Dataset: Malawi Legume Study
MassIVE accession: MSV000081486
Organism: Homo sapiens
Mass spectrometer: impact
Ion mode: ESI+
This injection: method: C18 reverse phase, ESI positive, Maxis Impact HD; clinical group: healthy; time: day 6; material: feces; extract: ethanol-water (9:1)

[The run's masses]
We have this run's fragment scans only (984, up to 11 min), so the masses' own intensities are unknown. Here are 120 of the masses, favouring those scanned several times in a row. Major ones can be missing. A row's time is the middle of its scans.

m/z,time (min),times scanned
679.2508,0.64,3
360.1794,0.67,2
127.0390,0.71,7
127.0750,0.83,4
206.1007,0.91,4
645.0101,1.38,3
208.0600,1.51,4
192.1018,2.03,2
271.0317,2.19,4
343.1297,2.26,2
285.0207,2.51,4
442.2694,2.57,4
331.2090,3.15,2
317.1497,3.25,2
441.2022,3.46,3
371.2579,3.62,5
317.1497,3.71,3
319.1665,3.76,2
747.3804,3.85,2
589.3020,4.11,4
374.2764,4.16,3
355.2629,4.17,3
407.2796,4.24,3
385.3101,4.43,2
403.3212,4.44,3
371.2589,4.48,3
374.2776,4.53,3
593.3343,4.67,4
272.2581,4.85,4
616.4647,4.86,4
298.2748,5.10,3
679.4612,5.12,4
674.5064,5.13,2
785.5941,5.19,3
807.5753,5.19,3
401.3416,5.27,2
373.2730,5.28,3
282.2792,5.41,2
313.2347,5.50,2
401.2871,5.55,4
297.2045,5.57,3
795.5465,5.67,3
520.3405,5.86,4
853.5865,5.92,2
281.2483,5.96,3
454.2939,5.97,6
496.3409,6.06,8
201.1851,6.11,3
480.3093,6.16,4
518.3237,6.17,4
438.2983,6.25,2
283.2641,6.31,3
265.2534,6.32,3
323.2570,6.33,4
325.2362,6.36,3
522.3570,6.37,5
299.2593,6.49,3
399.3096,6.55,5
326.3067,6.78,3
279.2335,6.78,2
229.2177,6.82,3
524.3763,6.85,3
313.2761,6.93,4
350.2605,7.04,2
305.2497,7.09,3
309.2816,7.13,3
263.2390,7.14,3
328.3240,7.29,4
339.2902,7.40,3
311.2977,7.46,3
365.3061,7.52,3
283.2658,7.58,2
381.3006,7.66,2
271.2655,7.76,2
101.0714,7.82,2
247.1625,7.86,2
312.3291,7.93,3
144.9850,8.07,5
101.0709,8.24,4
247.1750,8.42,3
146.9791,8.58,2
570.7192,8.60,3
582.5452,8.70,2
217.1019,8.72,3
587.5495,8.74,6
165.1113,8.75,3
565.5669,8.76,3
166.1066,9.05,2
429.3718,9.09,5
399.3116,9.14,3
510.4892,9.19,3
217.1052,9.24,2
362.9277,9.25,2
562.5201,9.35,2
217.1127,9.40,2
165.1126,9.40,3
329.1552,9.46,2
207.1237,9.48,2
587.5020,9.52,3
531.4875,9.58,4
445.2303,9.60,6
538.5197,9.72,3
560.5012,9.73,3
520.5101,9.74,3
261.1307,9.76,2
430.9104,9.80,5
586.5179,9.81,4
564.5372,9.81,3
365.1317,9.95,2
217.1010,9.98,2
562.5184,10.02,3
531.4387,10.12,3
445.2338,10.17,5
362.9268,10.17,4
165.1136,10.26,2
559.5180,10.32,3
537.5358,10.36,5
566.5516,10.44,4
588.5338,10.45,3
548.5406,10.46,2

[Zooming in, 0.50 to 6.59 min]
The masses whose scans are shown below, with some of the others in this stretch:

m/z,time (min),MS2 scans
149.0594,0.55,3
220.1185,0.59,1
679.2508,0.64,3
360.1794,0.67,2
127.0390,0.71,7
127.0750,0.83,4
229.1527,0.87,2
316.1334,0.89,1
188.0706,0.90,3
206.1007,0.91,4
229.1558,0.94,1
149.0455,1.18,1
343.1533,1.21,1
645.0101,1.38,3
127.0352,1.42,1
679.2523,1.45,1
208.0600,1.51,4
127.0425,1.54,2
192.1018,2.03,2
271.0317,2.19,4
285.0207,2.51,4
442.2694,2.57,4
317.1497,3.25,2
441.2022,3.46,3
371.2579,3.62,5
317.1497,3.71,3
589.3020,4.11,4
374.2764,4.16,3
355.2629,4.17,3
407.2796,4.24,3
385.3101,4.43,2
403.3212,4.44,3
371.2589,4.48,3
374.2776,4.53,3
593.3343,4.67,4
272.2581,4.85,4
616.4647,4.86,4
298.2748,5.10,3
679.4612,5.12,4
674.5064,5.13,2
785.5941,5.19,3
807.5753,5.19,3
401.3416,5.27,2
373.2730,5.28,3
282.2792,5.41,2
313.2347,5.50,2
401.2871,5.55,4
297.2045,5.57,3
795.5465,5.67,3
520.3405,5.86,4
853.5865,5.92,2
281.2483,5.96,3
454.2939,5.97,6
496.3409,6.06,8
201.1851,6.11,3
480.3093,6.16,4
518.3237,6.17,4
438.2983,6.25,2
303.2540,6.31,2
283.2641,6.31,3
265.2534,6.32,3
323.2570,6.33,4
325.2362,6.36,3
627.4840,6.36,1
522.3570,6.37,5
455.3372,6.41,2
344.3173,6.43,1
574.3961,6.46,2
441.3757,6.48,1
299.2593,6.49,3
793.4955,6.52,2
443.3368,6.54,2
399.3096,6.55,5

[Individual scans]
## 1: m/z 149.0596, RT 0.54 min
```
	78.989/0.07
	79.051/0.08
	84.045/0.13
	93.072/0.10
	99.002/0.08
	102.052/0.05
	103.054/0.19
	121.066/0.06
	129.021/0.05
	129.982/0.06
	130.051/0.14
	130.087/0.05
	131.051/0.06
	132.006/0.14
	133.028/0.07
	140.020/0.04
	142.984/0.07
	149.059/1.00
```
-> Likely formula C9H8O2 ([M+H]+, ion C9H9O2+).

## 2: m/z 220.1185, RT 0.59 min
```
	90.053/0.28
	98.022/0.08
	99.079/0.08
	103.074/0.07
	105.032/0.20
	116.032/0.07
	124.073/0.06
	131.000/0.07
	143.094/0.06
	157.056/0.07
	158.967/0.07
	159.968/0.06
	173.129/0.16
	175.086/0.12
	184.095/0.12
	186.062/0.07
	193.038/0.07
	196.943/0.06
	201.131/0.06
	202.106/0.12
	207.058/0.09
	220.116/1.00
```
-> [M+H]+ of C9H17NO5; best candidate, uncertain: pantothenic acid, CC(C)(CO)C(O)C(=O)NCCC(=O)O.

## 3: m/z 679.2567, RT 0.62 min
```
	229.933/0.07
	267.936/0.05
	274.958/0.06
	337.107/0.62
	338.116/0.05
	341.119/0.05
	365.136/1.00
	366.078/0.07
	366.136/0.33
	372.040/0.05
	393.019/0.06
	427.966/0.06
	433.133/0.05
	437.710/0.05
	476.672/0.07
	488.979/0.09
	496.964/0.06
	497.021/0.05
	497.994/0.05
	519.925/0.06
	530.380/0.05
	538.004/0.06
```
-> [2M+H]+ of C15H21N3O4S; best candidate, uncertain: CC1(C)SC(CNC(=O)C(N)c2ccc(O)cc2)NC1C(=O)O. This ion alone may not settle the call. Estimated probability 0.52.

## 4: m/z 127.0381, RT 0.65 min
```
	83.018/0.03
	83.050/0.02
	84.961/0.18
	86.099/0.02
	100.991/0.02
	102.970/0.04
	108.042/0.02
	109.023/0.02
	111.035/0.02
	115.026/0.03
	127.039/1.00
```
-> Ion formula probably C6H7O3+. This scan alone may not settle the call.

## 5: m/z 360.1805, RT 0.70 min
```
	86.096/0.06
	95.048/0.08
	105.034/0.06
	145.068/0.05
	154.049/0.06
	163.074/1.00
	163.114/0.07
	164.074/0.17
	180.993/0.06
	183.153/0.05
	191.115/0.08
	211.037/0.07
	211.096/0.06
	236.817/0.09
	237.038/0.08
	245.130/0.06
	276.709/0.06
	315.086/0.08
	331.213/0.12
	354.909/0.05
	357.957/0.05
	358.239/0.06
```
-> Ion formula probably C20H26NO5+. Some main peaks are unassigned, so the spectrum may be mixed.

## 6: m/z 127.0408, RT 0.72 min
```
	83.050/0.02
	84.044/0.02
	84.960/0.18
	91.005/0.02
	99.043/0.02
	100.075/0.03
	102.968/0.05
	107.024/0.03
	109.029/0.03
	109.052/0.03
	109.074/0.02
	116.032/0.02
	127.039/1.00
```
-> Likely inorganic or metal-containing ion. This scan alone may not settle the call. Estimated probability 0.73.

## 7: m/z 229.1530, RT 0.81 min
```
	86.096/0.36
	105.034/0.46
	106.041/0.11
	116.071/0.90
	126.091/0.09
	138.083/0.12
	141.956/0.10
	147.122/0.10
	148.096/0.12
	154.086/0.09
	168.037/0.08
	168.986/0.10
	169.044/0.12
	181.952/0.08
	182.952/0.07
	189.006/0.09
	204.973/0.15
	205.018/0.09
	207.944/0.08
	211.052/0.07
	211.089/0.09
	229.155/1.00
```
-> Likely formula C11H20N2O3 ([M+H]+, ion C11H21N2O3+). Estimated probability 0.78. Likely class: Carboxylic acids and derivatives. This scan alone may not settle the call.
Annotated peaks: m/z 229.155 C11H21N2O3+ precursor | m/z 154.086 C8H12NO2+ loss of C3H9NO | m/z 148.096 C6H14NO3+ loss of C5H7N | m/z 126.091 C7H12NO+ | m/z 116.071 C5H10NO2+ | m/z 105.034 C7H5O+ | m/z 86.096 C5H12N+
Candidates for C11H20N2O3 [M+H]+, with the chance of each: H-Ile-Pro-OH, CCC(C)C(N)C(=O)N1CCCC1C(=O)O 0.09 | Leucylproline, CC(C)CC(N)C(=O)N1CCCC1C(=O)O 0.07 | not listed 0.84

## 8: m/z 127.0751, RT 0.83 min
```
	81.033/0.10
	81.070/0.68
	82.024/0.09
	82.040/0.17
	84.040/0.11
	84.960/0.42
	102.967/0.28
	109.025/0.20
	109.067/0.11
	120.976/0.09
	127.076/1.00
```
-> Likely formula C7H10O2 ([M+H]+, ion C7H11O2+).

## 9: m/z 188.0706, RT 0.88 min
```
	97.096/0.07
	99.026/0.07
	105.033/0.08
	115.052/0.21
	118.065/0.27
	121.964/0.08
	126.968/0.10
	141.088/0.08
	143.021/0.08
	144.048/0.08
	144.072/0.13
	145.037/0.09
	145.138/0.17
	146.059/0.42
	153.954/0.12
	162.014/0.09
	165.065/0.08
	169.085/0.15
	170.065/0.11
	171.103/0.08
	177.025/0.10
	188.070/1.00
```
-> Composition C11H10NO2+; not identified further.

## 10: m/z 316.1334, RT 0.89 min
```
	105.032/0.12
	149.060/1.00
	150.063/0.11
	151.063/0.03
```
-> Ranked ion formulas (unconfirmed): C13H22N3O4S+ 0.14. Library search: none.

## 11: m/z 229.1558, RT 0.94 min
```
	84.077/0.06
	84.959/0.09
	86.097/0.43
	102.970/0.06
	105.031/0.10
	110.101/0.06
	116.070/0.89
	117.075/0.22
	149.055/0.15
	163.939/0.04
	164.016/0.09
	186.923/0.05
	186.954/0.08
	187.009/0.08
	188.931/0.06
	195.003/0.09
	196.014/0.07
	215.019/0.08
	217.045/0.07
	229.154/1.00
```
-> Likely formula C11H20N2O3 ([M+H]+, ion C11H21N2O3+). Estimated probability 0.87. Likely class: Carboxylic acids and derivatives.
Annotated peaks: m/z 229.154 C11H21N2O3+ precursor | m/z 116.070 C5H10NO2+ | m/z 105.031 C2H5N2O3+ | m/z 86.097 C5H12N+
Candidates for C11H20N2O3 [M+H]+, with the chance of each: H-Ile-Pro-OH, CCC(C)C(N)C(=O)N1CCCC1C(=O)O 0.13 | Leucylproline, CC(C)CC(N)C(=O)N1CCCC1C(=O)O 0.08 | not listed 0.79

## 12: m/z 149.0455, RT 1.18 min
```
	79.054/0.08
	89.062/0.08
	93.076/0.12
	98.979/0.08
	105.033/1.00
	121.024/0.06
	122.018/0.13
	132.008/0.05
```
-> Ion formula probably C6H5N4O+. This scan alone may not settle the call. Estimated probability 0.69.

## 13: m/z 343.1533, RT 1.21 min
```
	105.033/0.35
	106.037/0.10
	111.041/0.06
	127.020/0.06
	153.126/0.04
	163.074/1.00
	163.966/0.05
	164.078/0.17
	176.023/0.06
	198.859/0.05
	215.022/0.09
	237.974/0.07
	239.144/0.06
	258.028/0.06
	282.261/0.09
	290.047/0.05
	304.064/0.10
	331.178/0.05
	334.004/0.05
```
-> [M+H]+ of C20H22O5; best candidate, uncertain: Di(propylene glycol) dibenzoate, CC(COCC(C)OC(=O)c1ccccc1)OC(=O)c1ccccc1. This scan alone may not settle the call. Estimated probability 0.53.
Annotated peaks: m/z 239.144 C17H19O+ | m/z 163.074 C10H11O2+ | m/z 153.126 C10H17O+ | m/z 105.033 C7H5O+
Candidates for C20H22O5 [M+H]+, with the chance of each: Di(propylene glycol) dibenzoate, CC(COCC(C)OC(=O)c1ccccc1)OC(=O)c1ccccc1 0.53 | 3-(3-benzoyloxypropoxy)propyl benzoate, O=C(OCCCOCCCOC(=O)c1ccccc1)c1ccccc1 0.12 | 2-(2-benzoyloxypropoxy)propyl benzoate, CC(COC(=O)c1ccccc1)OCC(C)OC(=O)c1ccccc1 0.11 | not listed 0.24

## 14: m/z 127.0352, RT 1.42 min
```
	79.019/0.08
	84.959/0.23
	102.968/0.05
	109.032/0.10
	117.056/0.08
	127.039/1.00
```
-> Likely inorganic or metal-containing ion. This scan alone may not settle the call. Estimated probability 0.69.

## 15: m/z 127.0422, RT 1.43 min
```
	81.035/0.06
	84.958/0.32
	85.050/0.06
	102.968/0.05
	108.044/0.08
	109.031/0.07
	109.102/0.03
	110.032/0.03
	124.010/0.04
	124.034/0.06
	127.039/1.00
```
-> Likely inorganic or metal-containing ion. This scan alone may not settle the call. Estimated probability 0.62.

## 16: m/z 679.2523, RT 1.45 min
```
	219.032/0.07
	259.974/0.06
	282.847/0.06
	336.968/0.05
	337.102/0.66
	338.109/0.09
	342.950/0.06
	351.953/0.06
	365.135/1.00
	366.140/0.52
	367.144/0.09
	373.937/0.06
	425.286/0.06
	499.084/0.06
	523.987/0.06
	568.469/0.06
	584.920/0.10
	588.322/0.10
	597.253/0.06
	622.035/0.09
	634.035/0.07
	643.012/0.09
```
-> Ion formula probably C35H35N8O5S+. This scan alone may not settle the call. Estimated probability 0.53.
Annotated peaks: m/z 499.084 C24H15N6O5S+
Candidates for C35H34N8O5S [M+H]+, with the chance of each: [C-]#[N+]C(=Cc1cc2c(s1)-c1ccc(N(C)CCOC(=O)NCc3ccc(COc4nc(N)nc5nc[nH]c45)cc3)cc1C2(C)C)C(=O)OC 0.11 | COC(=O)C(C#N)=Cc1cc2c(s1)-c1ccc(N(C)CCOC(=O)NCc3ccc(COc4nc(N)nc5nc[nH]c45)cc3)cc1C2(C)C 0.06 | not listed 0.83

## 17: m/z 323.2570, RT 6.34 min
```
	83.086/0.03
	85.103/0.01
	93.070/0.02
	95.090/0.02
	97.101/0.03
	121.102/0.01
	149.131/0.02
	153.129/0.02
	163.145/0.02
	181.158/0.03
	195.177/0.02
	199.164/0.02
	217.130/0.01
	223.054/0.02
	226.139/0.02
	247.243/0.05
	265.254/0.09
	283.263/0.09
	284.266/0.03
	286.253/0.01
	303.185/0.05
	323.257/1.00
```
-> Ion formula probably C20H35O3+. Estimated probability 0.52.
Annotated peaks: m/z 323.257 C20H35O3+ precursor | m/z 265.254 C18H33O+ loss of C2H2O2 | m/z 247.243 C18H31+ loss of C2H4O3 | m/z 181.158 C12H21O+ | m/z 153.129 C10H17O+ | m/z 121.102 C9H13+ | m/z 97.101 C7H13+ | m/z 93.070 C7H9+ | m/z 85.103 C6H13+ | m/z 83.086 C6H11+
Candidates for C20H34O3 [M+H]+, with the chance of each: oxiren-2-yl (Z)-octadec-9-enoate, CCCCCCCCC=CCCCCCCCC(=O)OC1=CO1 0.10 | 3-hexadec-13-enyloxolane-2,5-dione, CCC=CCCCCCCCCCCCCC1CC(=O)OC1=O 0.05 | 3-[(E)-hexadec-1-enyl]oxolane-2,5-dione, CCCCCCCCCCCCCCC=CC1CC(=O)OC1=O 0.05 | 3-hexadec-7-enyloxolane-2,5-dione, CCCCCCCCC=CCCCCCCC1CC(=O)OC1=O 0.04 | 3-hexadec-12-enyloxolane-2,5-dione, CCCC=CCCCCCCCCCCCC1CC(=O)OC1=O 0.04 | not listed 0.72

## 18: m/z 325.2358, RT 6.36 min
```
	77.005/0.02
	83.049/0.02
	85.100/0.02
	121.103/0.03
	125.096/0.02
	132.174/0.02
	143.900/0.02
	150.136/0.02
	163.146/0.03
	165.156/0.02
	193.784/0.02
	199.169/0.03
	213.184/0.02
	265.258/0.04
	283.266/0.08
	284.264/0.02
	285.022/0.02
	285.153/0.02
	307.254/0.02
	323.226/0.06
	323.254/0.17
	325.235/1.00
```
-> Composition C17H34NaO4+; not identified further. This ion alone may not settle the call.

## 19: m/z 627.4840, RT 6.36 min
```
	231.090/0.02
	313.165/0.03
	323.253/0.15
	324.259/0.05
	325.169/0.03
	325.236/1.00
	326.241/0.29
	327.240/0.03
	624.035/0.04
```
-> Ion formula probably C34H68NaO8+. Estimated probability 0.76.
Annotated peaks: m/z 323.253 C18H36NaO3+

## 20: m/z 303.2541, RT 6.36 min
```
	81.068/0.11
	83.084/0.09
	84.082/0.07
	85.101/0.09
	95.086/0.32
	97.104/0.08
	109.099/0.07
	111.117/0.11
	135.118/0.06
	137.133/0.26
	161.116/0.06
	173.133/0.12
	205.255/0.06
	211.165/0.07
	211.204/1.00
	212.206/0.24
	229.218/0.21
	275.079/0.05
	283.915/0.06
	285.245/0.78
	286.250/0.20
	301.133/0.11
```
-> Level 3: C17H34O4 | [M+H]+ | MG 14:0 or isomer. The spectrum gives chain length, not branching or attachment site. (monoacylglycerol).
Annotated peaks: m/z 285.245 C17H33O3+ loss of H2O | m/z 229.218 C14H29O2+ loss of C3H6O2 | m/z 211.204 C14H27O+ loss of C3H8O3 | m/z 137.133 C10H17+ | m/z 111.117 C8H15+ | m/z 95.086 C7H11+ | m/z 85.101 C6H13+ | m/z 83.084 C6H11+

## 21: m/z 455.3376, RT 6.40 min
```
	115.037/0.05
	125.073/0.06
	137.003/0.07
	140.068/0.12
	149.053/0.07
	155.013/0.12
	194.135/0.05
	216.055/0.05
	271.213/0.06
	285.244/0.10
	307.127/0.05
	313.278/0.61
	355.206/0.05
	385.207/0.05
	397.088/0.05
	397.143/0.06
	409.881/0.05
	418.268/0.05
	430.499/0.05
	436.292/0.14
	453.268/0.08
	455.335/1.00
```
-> Ion formula probably C24H48NaO6+. This scan alone may not settle the call.

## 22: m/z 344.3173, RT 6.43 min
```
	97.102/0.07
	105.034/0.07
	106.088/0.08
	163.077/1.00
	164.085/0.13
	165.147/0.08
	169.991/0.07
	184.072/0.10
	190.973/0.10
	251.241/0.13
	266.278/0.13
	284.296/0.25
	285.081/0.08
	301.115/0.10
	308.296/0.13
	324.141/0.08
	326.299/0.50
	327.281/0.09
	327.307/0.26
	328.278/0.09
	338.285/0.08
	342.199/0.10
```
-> Ion formula probably C20H42NO3+. Some main peaks are unassigned, so the spectrum may be mixed.

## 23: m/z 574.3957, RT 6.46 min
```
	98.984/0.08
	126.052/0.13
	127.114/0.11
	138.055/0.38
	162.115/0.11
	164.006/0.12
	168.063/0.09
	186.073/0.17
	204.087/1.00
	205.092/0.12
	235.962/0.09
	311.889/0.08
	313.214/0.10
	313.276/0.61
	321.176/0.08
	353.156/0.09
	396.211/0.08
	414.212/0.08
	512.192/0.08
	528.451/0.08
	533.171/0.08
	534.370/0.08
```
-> Ion formula probably C30H56NO9+. Estimated probability 0.76.
Annotated peaks: m/z 313.276 C19H37O3+ | m/z 313.214 C21H29O2+ | m/z 204.087 C8H14NO5+ | m/z 138.055 C7H8NO2+

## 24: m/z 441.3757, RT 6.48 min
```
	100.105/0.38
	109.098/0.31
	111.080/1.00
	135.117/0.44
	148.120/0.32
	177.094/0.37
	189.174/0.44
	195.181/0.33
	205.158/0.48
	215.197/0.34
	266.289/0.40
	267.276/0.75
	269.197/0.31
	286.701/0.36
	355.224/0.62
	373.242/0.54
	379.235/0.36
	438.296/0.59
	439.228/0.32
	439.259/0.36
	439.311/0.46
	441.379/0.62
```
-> No confident formula. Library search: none.

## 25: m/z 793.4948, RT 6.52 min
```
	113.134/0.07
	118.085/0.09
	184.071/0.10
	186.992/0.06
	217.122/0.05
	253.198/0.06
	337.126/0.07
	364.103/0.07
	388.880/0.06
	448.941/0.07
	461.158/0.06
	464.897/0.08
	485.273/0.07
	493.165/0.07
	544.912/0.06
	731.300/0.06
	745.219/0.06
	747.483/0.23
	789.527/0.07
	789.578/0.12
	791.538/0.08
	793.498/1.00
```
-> Mass differences fit CH2O2 to 747.483. By mass alone: 118.085 C5H12NO2+, 113.134 C8H17+. No confident formula. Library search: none.

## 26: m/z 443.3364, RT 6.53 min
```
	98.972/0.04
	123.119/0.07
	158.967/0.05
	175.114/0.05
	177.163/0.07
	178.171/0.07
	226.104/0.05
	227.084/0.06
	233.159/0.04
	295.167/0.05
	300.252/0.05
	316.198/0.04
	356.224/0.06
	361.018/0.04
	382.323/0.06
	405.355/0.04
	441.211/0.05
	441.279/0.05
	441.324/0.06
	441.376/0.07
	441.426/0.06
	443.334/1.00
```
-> Ion formula probably C23H48NaO6+. This ion alone may not settle the call.

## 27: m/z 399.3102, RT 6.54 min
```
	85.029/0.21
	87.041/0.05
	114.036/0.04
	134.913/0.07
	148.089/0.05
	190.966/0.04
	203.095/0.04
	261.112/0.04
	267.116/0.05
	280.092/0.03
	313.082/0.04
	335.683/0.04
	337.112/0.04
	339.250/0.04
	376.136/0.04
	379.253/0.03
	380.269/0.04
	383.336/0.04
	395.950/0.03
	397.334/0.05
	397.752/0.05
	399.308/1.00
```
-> Ion formula probably C21H44NaO5+. This ion alone may not settle the call.

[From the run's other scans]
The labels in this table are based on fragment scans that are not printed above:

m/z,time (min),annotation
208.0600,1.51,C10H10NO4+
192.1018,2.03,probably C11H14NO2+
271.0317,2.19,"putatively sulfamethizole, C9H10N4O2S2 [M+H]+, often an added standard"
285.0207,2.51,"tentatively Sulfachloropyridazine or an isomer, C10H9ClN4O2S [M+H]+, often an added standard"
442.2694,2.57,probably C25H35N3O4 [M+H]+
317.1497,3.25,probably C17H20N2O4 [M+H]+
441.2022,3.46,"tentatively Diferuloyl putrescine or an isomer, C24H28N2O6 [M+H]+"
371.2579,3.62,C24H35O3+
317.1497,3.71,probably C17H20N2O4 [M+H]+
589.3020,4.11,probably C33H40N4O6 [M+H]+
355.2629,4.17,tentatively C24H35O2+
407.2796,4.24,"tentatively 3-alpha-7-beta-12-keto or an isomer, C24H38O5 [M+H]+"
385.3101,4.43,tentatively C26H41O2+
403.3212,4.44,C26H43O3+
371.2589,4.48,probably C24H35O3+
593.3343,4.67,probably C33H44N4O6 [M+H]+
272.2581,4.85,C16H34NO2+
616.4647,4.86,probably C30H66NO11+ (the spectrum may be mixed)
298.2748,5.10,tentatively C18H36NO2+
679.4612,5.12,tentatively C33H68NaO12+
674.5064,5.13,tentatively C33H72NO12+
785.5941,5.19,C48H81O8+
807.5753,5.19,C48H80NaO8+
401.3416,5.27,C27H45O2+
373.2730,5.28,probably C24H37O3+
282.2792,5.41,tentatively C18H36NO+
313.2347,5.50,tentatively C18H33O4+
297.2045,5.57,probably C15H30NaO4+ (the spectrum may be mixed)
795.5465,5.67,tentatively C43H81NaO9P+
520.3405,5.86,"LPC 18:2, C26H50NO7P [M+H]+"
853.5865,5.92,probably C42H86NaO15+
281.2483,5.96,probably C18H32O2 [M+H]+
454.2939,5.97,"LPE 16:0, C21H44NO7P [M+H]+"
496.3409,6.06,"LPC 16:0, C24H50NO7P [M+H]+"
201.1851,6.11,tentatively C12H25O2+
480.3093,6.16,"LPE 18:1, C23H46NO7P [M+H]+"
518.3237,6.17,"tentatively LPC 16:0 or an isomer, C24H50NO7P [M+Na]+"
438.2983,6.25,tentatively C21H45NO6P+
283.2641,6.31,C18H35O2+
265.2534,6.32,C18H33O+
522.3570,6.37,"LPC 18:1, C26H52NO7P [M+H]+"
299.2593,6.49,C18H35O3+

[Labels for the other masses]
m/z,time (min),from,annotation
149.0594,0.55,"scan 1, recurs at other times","probably C9H8O2 [M+H]+ (perhaps background, or a peak's tail)"
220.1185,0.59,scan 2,"tentatively pantothenic acid, C9H17NO5 [M+H]+"
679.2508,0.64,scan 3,"tentatively CC1(C)SC(CNC(=O)C(N)c2ccc(O)cc2)NC1C(=O)O, C15H21N3O4S [2M+H]+"
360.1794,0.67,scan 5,tentatively C20H26NO5+ (the spectrum may be mixed)
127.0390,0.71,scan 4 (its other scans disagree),tentatively C6H7O3+
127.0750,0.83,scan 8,probably C7H10O2 [M+H]+
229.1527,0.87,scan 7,probably C11H20N2O3 [M+H]+
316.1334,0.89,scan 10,unknown
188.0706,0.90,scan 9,probably C11H10NO2+
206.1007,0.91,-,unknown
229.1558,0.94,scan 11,probably C11H20N2O3 [M+H]+
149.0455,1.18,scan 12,tentatively C6H5N4O+
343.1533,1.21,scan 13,"tentatively Di(propylene glycol) dibenzoate, C20H22O5 [M+H]+, usually a lab contaminant"
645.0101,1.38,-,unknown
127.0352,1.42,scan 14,probably an inorganic or metal-containing ion
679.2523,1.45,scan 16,tentatively C35H35N8O5S+
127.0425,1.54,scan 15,probably an inorganic or metal-containing ion
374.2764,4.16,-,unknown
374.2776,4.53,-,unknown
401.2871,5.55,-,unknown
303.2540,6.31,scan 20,"tentatively MG 14:0 or an isomer, C17H34O4 [M+H]+"
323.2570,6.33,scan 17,tentatively C20H35O3+
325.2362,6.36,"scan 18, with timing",probably [M+Na]+ of the molecule that gives 303.2540 (tentatively MG 14:0 or an isomer)
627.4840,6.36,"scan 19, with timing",probably [2M+Na]+ of the molecule that gives 303.2540 (tentatively MG 14:0 or an isomer)
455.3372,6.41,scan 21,tentatively C24H48NaO6+
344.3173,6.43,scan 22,tentatively C20H42NO3+ (the spectrum may be mixed)
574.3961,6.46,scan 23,tentatively C30H56NO9+
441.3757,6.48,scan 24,unknown
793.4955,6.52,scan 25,unknown
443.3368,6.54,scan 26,tentatively C23H48NaO6+
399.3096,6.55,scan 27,tentatively C21H44NaO5+

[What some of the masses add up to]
- At 6.31 min, 3 masses probably come from one molecule, tentatively MG 14:0 or an isomer (C17H34O4): 303.2540 [M+H]+, 325.2362 [M+Na]+ and 627.4840 [2M+Na]+.